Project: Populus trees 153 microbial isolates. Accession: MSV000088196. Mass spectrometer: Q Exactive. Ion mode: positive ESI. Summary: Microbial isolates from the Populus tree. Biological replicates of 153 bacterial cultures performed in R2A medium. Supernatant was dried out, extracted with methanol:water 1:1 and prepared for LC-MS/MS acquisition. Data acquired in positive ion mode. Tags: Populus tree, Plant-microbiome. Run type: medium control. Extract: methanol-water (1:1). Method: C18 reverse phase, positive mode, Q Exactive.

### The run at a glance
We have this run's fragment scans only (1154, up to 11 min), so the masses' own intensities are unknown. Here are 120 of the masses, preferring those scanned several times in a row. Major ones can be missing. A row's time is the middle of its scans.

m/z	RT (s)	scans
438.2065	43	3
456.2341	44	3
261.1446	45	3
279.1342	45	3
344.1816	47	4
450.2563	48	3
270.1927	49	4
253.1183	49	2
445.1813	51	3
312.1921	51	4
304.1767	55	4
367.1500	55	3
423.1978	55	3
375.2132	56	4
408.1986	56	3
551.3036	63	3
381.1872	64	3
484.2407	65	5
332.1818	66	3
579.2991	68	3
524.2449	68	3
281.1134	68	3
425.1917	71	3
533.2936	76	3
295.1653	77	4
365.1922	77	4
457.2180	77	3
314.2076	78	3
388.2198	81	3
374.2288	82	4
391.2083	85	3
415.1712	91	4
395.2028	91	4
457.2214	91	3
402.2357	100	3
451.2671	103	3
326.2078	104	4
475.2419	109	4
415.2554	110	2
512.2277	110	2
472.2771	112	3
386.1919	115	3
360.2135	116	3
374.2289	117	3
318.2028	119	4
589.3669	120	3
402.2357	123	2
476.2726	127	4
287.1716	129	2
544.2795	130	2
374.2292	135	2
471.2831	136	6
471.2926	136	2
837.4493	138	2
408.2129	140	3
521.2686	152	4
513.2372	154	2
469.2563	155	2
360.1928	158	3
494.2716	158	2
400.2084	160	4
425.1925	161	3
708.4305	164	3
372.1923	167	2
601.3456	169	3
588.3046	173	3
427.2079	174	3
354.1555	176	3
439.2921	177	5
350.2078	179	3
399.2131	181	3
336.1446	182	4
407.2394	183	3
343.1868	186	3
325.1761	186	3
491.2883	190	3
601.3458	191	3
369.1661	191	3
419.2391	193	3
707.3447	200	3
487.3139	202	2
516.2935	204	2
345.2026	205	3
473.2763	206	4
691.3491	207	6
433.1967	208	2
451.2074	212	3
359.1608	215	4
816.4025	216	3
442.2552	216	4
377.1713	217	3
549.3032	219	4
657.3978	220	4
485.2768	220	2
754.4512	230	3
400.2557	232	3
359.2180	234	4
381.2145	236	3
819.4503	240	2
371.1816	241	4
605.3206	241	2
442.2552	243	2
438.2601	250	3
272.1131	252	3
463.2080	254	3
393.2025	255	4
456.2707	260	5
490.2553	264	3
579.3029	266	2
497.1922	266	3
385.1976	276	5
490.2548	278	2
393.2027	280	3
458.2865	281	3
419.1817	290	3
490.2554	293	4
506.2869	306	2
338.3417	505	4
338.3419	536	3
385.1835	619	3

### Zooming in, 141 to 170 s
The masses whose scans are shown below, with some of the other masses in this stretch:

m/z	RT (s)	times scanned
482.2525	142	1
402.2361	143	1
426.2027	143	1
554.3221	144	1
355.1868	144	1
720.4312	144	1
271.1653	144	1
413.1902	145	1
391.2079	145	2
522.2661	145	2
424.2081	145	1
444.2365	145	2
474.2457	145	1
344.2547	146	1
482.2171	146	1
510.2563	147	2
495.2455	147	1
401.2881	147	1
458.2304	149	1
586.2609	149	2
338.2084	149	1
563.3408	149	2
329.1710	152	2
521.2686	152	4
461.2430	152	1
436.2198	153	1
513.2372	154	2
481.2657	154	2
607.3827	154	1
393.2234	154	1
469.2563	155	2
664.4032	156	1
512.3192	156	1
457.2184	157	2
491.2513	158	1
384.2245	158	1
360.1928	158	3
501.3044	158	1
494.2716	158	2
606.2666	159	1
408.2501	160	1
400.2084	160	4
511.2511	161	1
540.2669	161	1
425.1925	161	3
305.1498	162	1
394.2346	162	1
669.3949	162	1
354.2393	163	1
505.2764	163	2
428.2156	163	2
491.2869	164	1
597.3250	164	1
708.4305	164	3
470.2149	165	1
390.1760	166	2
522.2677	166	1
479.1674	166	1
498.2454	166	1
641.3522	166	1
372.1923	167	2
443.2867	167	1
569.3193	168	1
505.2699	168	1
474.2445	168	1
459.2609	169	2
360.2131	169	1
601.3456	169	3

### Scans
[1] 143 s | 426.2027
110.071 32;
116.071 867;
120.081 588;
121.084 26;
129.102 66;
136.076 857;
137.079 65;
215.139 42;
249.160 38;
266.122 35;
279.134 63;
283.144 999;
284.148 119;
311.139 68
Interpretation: Likely Phe-Tyr-Pro, NC(Cc1ccccc1)C(=O)NC(Cc1ccc(O)cc1)C(=O)N1CCCC1C(=O)O or a close isomer (C23H27N3O5, [M+H]+).
Peak assignments: 116.071: C5H10NO2+ | 215.139: C10H19N2O3+ | 279.134: C14H19N2O4+ | 283.144: C17H19N2O2+ | 311.139: C18H19N2O3+

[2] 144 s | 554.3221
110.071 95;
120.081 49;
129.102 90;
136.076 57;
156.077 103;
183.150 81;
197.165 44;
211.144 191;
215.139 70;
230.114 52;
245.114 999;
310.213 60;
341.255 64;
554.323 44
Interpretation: Small ions: 156.077 C6H10N3O2+, 110.071 C5H8N3+. Candidate ion formulas, none certain: C31H44N3O6+, score 0.32. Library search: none.

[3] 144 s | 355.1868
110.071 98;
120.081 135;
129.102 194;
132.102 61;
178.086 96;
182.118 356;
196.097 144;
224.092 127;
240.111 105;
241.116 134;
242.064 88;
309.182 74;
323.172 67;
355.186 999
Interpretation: Best ion formula, uncertain: C17H27N2O6+. May be an in-source fragment.
Peak assignments: 132.102: C6H14NO2+ | 178.086: C10H12NO2+ | 182.118: C10H16NO2+ | 196.097: C10H14NO3+ | 224.092: C11H14NO4+ | 240.111: C11H16N2O4+• | 309.182: C16H25N2O4+ | 355.186: C17H27N2O6+ (precursor)

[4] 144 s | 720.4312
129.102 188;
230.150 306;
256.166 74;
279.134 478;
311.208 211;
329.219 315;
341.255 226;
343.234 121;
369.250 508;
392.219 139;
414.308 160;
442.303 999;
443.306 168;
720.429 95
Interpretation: Tentatively CCC(C)C(NC(=O)C(NC(=O)C(CCCCN)NC(=O)C(N)C(C)O)C(C)C)C(=O)N1CCCC1C(=O)NC(Cc1ccc(O)cc1)C(=O)O or a related isomer (C35H57N7O9, [M+H]+).
Peak assignments: 230.150: C10H20N3O3+ | 256.166: C12H22N3O3+ | 279.134: C14H19N2O4+ | 311.208: C15H27N4O3+ | 329.219: C15H29N4O4+ | 341.255: C17H33N4O3+ | 343.234: C16H31N4O4+ | 414.308: C20H40N5O4+ | 720.429: C35H58N7O9+ (precursor)

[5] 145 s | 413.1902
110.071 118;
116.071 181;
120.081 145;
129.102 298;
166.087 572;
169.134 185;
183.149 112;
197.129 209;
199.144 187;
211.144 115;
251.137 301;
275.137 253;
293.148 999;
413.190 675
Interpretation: C17H30N2NaO8+; most likely C17H30N2O8 as [M+Na]+. No structure assigned.
Peak assignments: 116.071: C5H10NO2+ | 166.087: C9H12NO2+ | 169.134: C9H17N2O+ | 183.149: C10H19N2O+ | 197.129: C10H17N2O2+ | 199.144: C10H19N2O2+ | 211.144: C11H19N2O2+ | 251.137: C11H20N2NaO3+ | 275.137: C13H20N2NaO3+ | 293.148: C13H22N2NaO4+ | 413.190: C17H30N2NaO8+ (precursor)

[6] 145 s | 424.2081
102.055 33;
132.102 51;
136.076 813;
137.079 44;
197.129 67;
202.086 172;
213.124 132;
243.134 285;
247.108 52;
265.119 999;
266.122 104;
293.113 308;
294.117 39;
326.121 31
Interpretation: Tentatively Tyr-Leu-Glu, CC(C)CC(NC(=O)C(N)Cc1ccc(O)cc1)C(=O)NC(CCC(=O)O)C(=O)O or a related isomer (C20H29N3O7, [M+H]+).
Peak assignments: 132.102: C6H14NO2+ | 197.129: C10H17N2O2+ | 202.086: C12H12NO2+ | 213.124: C10H17N2O3+ | 243.134: C11H19N2O4+ | 247.108: C13H15N2O3+ | 265.119: C13H17N2O4+ | 293.113: C14H17N2O5+

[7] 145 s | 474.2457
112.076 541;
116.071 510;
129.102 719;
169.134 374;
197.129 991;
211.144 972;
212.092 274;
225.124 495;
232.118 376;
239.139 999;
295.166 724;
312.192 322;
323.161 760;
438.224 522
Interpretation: C21H36N3O9+; most likely C21H35N3O9 as [M+H]+. No structure assigned.
Peak assignments: 112.076: C6H10NO+ | 116.071: C5H10NO2+ | 169.134: C9H17N2O+ | 197.129: C10H17N2O2+ | 211.144: C11H19N2O2+ | 212.092: C10H14NO4+ | 225.124: C11H17N2O3+ | 232.118: C10H18NO5+ | 239.139: C12H19N2O3+ | 295.166: C15H23N2O4+ | 312.192: C15H26N3O4+ | 323.161: C16H23N2O5+ | 438.224: C21H32N3O7+

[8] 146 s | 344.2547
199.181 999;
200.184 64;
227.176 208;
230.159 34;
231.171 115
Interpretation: C17H34N3O4+; most likely C17H33N3O4 as [M+H]+. No structure assigned.
Ranked candidates for C17H33N3O4 [M+H]+: Leu-Leu-Val, CC(C)CC(N)C(=O)NC(CC(C)C)C(=O)NC(C(=O)O)C(C)C 5% | Ile-Ile-Val, CCC(C)C(N)C(=O)NC(C(=O)NC(C(=O)O)C(C)C)C(C)CC 5% | Ile-Leu-Val, CCC(C)C(N)C(=O)NC(CC(C)C)C(=O)NC(C(=O)O)C(C)C 4% | Leu-Ile-Val, CCC(C)C(NC(=O)C(N)CC(C)C)C(=O)NC(C(=O)O)C(C)C 3% | something else 83%
Peak assignments: 199.181: C11H23N2O+ | 227.176: C12H23N2O2+ | 231.171: C11H23N2O3+

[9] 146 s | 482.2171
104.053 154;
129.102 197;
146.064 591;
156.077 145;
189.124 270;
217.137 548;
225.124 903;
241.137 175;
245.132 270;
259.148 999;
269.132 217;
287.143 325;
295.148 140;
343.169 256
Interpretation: Small ions: 156.077 C6H10N3O2+. No confident formula. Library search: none.

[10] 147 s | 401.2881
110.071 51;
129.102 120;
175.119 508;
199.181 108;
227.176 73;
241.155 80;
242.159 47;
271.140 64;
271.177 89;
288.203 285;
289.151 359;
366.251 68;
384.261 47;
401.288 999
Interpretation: Likely IIR, CCC(C)C(N)C(=O)NC(C(=O)NC(CCCN=C(N)N)C(=O)O)C(C)CC or a close isomer (C18H36N6O4, [M+H]+).
Peak assignments: 110.071: C5H8N3+ | 175.119: C6H15N4O2+ | 199.181: C11H23N2O+ | 227.176: C12H23N2O2+ | 241.155: C12H21N2O3+ | 271.140: C11H19N4O4+ | 271.177: C12H23N4O3+ | 288.203: C12H26N5O3+ | 366.251: C18H32N5O3+ | 384.261: C18H34N5O4+ | 401.288: C18H37N6O4+ (precursor)

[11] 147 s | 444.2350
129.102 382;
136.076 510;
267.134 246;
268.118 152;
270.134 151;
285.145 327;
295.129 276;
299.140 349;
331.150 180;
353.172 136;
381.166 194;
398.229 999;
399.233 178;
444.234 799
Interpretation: Likely calcium adduct ion: CaC17H39N3O6Na+.

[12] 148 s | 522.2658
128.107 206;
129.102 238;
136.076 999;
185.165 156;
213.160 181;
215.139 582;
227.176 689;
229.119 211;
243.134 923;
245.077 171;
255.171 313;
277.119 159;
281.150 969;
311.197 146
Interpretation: Best ion formula, uncertain: C22H40N3O11+.
Peak assignments: 128.107: C7H14NO+ | 185.165: C10H21N2O+ | 213.160: C11H21N2O2+ | 215.139: C10H19N2O3+ | 227.176: C12H23N2O2+ | 229.119: C10H17N2O4+ | 243.134: C11H19N2O4+ | 245.077: C9H13N2O6+ | 255.171: C13H23N2O3+ | 277.119: C14H17N2O4+ | 281.150: C14H21N2O4+ | 311.197: C16H27N2O4+

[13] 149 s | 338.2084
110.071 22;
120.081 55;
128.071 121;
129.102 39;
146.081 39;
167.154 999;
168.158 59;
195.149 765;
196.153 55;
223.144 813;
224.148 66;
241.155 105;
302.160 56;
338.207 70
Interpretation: C17H28N3O4+; most likely C17H27N3O4 as [M+H]+. No structure assigned.
Peak assignments: 128.071: C6H10NO2+ | 167.154: C10H19N2+ | 195.149: C11H19N2O+ | 223.144: C12H19N2O2+ | 241.155: C12H21N2O3+ | 338.207: C17H28N3O4+ (precursor)

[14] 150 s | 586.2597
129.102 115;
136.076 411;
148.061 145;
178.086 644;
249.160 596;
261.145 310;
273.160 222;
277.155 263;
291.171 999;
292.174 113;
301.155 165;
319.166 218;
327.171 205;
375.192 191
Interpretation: Best ion formula, uncertain: C26H40N3O12+.
Peak assignments: 148.061: C5H10NO4+ | 178.086: C10H12NO2+ | 249.160: C14H21N2O2+ | 261.145: C11H21N2O5+ | 273.160: C16H21N2O2+ | 277.155: C15H21N2O3+ | 291.171: C16H23N2O3+ | 301.155: C17H21N2O3+ | 319.166: C17H23N2O4+ | 327.171: C19H23N2O3+ | 375.192: C20H27N2O5+

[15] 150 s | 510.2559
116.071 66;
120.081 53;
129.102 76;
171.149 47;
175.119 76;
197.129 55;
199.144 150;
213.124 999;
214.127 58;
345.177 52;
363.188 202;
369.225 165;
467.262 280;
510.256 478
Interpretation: Small ions: 116.071 C5H10NO2+. No confident formula. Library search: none.

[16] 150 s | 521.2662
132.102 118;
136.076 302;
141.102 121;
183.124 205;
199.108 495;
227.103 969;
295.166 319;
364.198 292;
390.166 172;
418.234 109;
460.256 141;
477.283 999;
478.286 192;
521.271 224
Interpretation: Small ions: 141.102 C7H13N2O+, 132.102 C6H14NO2+. No confident formula. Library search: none.

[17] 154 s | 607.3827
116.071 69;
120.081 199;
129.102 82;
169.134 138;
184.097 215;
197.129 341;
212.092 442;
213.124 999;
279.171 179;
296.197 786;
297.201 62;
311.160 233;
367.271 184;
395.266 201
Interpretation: Tentatively CC(C)C(NC(=O)C1CCCN1)C(=O)NC(C(=O)NC(C(=O)N1CCCC1C(=O)N1CCCC1C(=O)O)C(C)C)C(C)C or a related isomer (C30H50N6O7, [M+H]+).
Peak assignments: 116.071: C5H10NO2+ | 169.134: C9H17N2O+ | 184.097: C9H14NO3+ | 197.129: C10H17N2O2+ | 212.092: C10H14NO4+ | 213.124: C10H17N2O3+ | 279.171: C15H23N2O3+ | 296.197: C15H26N3O3+ | 311.160: C15H23N2O5+ | 395.266: C20H35N4O4+

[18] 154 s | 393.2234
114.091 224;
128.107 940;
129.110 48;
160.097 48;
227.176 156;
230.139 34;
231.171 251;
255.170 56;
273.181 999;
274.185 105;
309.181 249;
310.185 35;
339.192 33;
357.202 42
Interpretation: Best ion formula, uncertain: C17H33N2O8+.
Peak assignments: 114.091: C6H12NO+ | 128.107: C7H14NO+ | 160.097: C7H14NO3+ | 227.176: C12H23N2O2+ | 231.171: C11H23N2O3+ | 255.170: C13H23N2O3+ | 273.181: C13H25N2O4+ | 309.181: C16H25N2O4+ | 357.202: C17H29N2O6+

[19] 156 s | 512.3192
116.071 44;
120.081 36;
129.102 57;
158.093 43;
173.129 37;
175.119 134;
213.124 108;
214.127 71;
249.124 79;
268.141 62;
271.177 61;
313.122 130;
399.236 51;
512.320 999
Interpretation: C23H42N7O6+; most likely C23H41N7O6 as [M+H]+. No structure assigned.
Peak assignments: 116.071: C5H10NO2+ | 158.093: C6H12N3O2+ | 173.129: C8H17N2O2+ | 175.119: C6H15N4O2+ | 213.124: C10H17N2O3+ | 249.124: C13H17N2O3+ | 268.141: C11H18N5O3+ | 271.177: C12H23N4O3+ | 399.236: C17H31N6O5+ | 512.320: C23H42N7O6+ (precursor)

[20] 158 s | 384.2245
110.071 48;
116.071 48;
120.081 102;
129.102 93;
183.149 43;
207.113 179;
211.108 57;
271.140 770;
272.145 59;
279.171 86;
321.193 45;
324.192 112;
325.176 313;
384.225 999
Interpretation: Candidate ion formulas, none certain: C17H30N5O5+, score 0.89. The first would be C17H29N5O5 as [M+H]+. If C17H30N5O5+: fragment formulas: 325.176 C16H25N2O5+, 324.192 C16H26N3O4+, 321.193 C16H25N4O3+, 279.171 C15H23N2O3+, 271.140 C11H19N4O4+, 211.108 C10H15N2O3+, 207.113 C11H15N2O2+, 183.149 C10H19N2O+, 116.071 C5H10NO2+, 110.071 C5H8N3+. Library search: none.

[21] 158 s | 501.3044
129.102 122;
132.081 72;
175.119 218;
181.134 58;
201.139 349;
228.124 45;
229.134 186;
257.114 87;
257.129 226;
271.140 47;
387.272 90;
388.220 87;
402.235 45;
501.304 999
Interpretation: Best ion formula, uncertain: C22H41N6O7+. A better scan would help confirm this.
Peak assignments: 132.081: C9H10N+ | 175.119: C6H15N4O2+ | 181.134: C10H17N2O+ | 201.139: C13H17N2+ | 229.134: C14H17N2O+ | 257.129: C15H17N2O2+ | 271.140: C11H19N4O4+ | 387.272: C17H35N6O4+ | 388.220: C16H30N5O6+ | 402.235: C17H32N5O6+ | 501.304: C22H41N6O7+ (precursor)

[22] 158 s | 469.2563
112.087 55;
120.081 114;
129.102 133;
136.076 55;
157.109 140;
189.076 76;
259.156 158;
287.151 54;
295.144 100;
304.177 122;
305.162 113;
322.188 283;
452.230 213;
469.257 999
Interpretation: Tentatively Arg-Phe-Phe, NC(N)=NCCCC(N)C(=O)NC(Cc1ccccc1)C(=O)NC(Cc1ccccc1)C(=O)O or a related isomer (C24H32N6O4, [M+H]+).
Ranked candidates for C24H32N6O4 [M+H]+: Arg-Phe-Phe, NC(N)=NCCCC(N)C(=O)NC(Cc1ccccc1)C(=O)NC(Cc1ccccc1)C(=O)O 39% | Phe-Arg-Phe, NC(N)=NCCCC(NC(=O)C(N)Cc1ccccc1)C(=O)NC(Cc1ccccc1)C(=O)O 5% | something else 56%
Peak assignments: 112.087: C5H10N3+ | 157.109: C6H13N4O+ | 259.156: C14H19N4O+ | 287.151: C15H19N4O2+ | 295.144: C18H19N2O2+ | 304.177: C15H22N5O2+ | 305.162: C15H21N4O3+ | 322.188: C15H24N5O3+ | 452.230: C24H30N5O4+ | 469.257: C24H33N6O4+ (precursor)

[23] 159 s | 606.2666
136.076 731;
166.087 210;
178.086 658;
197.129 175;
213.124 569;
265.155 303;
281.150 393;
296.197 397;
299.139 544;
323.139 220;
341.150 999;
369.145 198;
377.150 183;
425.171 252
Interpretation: Candidate ion formulas, none certain: C29H40N3O11+, score 0.14. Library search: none.

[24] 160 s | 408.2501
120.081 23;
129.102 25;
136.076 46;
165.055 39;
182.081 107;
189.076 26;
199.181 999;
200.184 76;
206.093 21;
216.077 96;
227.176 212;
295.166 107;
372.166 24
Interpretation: Tentatively Ile-Leu-Tyr, CCC(C)C(N)C(=O)NC(CC(C)C)C(=O)NC(Cc1ccc(O)cc1)C(=O)O or a related isomer (C21H33N3O5, [M+H]+).
Peak assignments: 182.081: C9H12NO3+ | 199.181: C11H23N2O+ | 216.077: C11H10N3O2+ | 227.176: C12H23N2O2+ | 295.166: C15H23N2O4+

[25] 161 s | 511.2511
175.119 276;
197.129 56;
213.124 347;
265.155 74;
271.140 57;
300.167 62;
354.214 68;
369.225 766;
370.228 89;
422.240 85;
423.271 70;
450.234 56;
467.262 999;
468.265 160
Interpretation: Losses from the precursor: CO2 to 467.262. No confident formula. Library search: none.

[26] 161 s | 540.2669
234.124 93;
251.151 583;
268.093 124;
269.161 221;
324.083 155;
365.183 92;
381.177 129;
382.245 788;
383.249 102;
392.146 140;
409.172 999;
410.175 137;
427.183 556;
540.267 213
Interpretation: Best ion formula, uncertain: C24H38N5O9+.
Peak assignments: 234.124: C12H16N3O2+ | 251.151: C12H19N4O2+ | 268.093: C11H14N3O5+ | 269.161: C12H21N4O3+ | 324.083: C13H14N3O7+ | 365.183: C17H25N4O5+ | 381.177: C17H25N4O6+ | 392.146: C18H22N3O7+ | 409.172: C18H25N4O7+ | 427.183: C18H27N4O8+ | 540.267: C24H38N5O9+ (precursor)

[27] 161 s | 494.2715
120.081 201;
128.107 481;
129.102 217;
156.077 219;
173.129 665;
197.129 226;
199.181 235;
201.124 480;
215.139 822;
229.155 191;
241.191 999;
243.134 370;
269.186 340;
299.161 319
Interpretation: C21H40N3O10+; most likely C21H39N3O10 as [M+H]+. No structure assigned.
Peak assignments: 128.107: C7H14NO+ | 156.077: C6H10N3O2+ | 173.129: C8H17N2O2+ | 197.129: C10H17N2O2+ | 199.181: C11H23N2O+ | 201.124: C9H17N2O3+ | 215.139: C10H19N2O3+ | 229.155: C11H21N2O3+ | 241.191: C13H25N2O2+ | 243.134: C11H19N2O4+ | 269.186: C14H25N2O3+ | 299.161: C14H23N2O5+

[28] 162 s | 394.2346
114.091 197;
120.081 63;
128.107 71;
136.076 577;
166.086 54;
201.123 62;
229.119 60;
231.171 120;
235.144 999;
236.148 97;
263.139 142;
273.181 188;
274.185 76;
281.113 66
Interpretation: Tentatively Tyr-Leu-Val, CC(C)CC(NC(=O)C(N)Cc1ccc(O)cc1)C(=O)NC(C(=O)O)C(C)C or a related isomer (C20H31N3O5, [M+H]+).
Peak assignments: 114.091: C6H12NO+ | 128.107: C7H14NO+ | 166.086: C9H12NO2+ | 201.123: C9H17N2O3+ | 229.119: C10H17N2O4+ | 231.171: C11H23N2O3+ | 235.144: C13H19N2O2+ | 263.139: C14H19N2O3+ | 273.181: C13H25N2O4+ | 281.113: C13H17N2O5+

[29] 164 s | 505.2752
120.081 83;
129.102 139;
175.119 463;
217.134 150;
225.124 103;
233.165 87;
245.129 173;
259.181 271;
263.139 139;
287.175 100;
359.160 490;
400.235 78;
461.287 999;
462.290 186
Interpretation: Best ion formula, uncertain: C24H37N6O6+. A better scan would help confirm this.
Peak assignments: 175.119: C6H15N4O2+ | 217.134: C13H17N2O+ | 225.124: C11H17N2O3+ | 233.165: C14H21N2O+ | 245.129: C14H17N2O2+ | 259.181: C16H23N2O+ | 263.139: C14H19N2O3+ | 287.175: C17H23N2O2+ | 359.160: C19H23N2O5+ | 400.235: C21H30N5O3+ | 461.287: C23H37N6O4+

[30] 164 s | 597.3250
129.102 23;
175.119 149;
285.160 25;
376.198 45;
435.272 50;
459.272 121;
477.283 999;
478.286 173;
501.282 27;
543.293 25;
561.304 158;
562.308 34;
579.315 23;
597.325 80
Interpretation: Losses from the precursor: 2 H2O to 561.304. No confident formula. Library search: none.

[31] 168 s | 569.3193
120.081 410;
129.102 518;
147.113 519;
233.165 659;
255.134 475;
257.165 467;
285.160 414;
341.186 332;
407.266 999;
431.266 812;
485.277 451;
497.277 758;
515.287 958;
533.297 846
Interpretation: C27H45N4O9+; most likely C27H44N4O9 as [M+H]+. No structure assigned.
Peak assignments: 147.113: C6H15N2O2+ | 233.165: C14H21N2O+ | 255.134: C12H19N2O4+ | 257.165: C16H21N2O+ | 285.160: C17H21N2O2+ | 407.266: C21H35N4O4+ | 515.287: C27H39N4O6+ | 533.297: C27H41N4O7+

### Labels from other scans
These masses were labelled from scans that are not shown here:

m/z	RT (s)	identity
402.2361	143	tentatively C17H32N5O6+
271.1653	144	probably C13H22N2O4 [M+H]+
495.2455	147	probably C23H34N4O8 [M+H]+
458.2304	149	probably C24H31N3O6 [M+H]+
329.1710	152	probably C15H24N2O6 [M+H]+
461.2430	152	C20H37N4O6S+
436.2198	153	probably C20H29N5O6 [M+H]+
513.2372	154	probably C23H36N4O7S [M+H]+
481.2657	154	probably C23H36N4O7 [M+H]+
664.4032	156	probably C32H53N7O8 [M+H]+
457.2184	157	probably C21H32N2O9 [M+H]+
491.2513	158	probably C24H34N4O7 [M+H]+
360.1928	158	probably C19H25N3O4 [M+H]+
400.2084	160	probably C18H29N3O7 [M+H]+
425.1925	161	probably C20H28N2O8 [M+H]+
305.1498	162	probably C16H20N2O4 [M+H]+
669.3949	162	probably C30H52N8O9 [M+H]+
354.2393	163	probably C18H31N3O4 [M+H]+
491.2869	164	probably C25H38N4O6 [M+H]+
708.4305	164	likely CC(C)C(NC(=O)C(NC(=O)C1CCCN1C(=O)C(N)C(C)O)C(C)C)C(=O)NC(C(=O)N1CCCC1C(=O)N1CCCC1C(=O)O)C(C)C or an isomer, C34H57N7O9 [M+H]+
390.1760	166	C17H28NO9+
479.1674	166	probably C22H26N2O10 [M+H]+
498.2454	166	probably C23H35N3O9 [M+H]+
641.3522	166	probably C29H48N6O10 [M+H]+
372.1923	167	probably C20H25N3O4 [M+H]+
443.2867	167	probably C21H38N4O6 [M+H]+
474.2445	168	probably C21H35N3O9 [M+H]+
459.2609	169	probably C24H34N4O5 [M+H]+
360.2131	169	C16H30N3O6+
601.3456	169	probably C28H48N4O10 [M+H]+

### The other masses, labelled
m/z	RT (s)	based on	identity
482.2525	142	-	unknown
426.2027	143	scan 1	likely Phe-Tyr-Pro or an isomer, C23H27N3O5 [M+H]+
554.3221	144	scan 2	unknown
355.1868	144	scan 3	tentatively C17H27N2O6+
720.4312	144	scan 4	tentatively CCC(C)C(NC(=O)C(NC(=O)C(CCCCN)NC(=O)C(N)C(C)O)C(C)C)C(=O)N1CCCC1C(=O)NC(Cc1ccc(O)cc1)C(=O)O or an isomer, C35H57N7O9 [M+H]+
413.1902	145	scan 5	probably C17H30N2O8 [M+Na]+
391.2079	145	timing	probably [M+H]+ of the molecule that gives 413.1902 (C17H30N2O8)
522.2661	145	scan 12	tentatively C22H40N3O11+
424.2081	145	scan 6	tentatively Tyr-Leu-Glu or an isomer, C20H29N3O7 [M+H]+
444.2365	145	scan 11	probably a calcium adduct ion
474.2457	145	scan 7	probably C21H35N3O9 [M+H]+
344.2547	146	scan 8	probably C17H33N3O4 [M+H]+
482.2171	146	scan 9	unknown
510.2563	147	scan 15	unknown
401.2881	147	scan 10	likely IIR or an isomer, C18H36N6O4 [M+H]+
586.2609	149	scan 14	tentatively C26H40N3O12+
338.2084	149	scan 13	probably C17H27N3O4 [M+H]+
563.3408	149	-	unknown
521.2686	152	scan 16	unknown
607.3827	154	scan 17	tentatively CC(C)C(NC(=O)C1CCCN1)C(=O)NC(C(=O)NC(C(=O)N1CCCC1C(=O)N1CCCC1C(=O)O)C(C)C)C(C)C or an isomer, C30H50N6O7 [M+H]+
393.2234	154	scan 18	tentatively C17H33N2O8+
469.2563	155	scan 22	tentatively Arg-Phe-Phe or an isomer, C24H32N6O4 [M+H]+
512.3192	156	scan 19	probably C23H41N7O6 [M+H]+
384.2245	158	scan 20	unknown
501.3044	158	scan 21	tentatively C22H41N6O7+
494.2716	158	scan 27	probably C21H39N3O10 [M+H]+
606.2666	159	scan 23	unknown
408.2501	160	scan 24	tentatively Ile-Leu-Tyr or an isomer, C21H33N3O5 [M+H]+
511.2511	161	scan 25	unknown
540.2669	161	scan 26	tentatively C24H38N5O9+
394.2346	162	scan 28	tentatively Tyr-Leu-Val or an isomer, C20H31N3O5 [M+H]+
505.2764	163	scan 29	tentatively C24H37N6O6+
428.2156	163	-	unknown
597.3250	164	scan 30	unknown
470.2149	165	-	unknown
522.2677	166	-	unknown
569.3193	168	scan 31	probably C27H44N4O9 [M+H]+
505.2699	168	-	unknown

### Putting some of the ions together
- At 145 s, 2 masses probably come from one molecule, C17H30N2O8: 413.1902 [M+Na]+ and 391.2079 [M+H]+.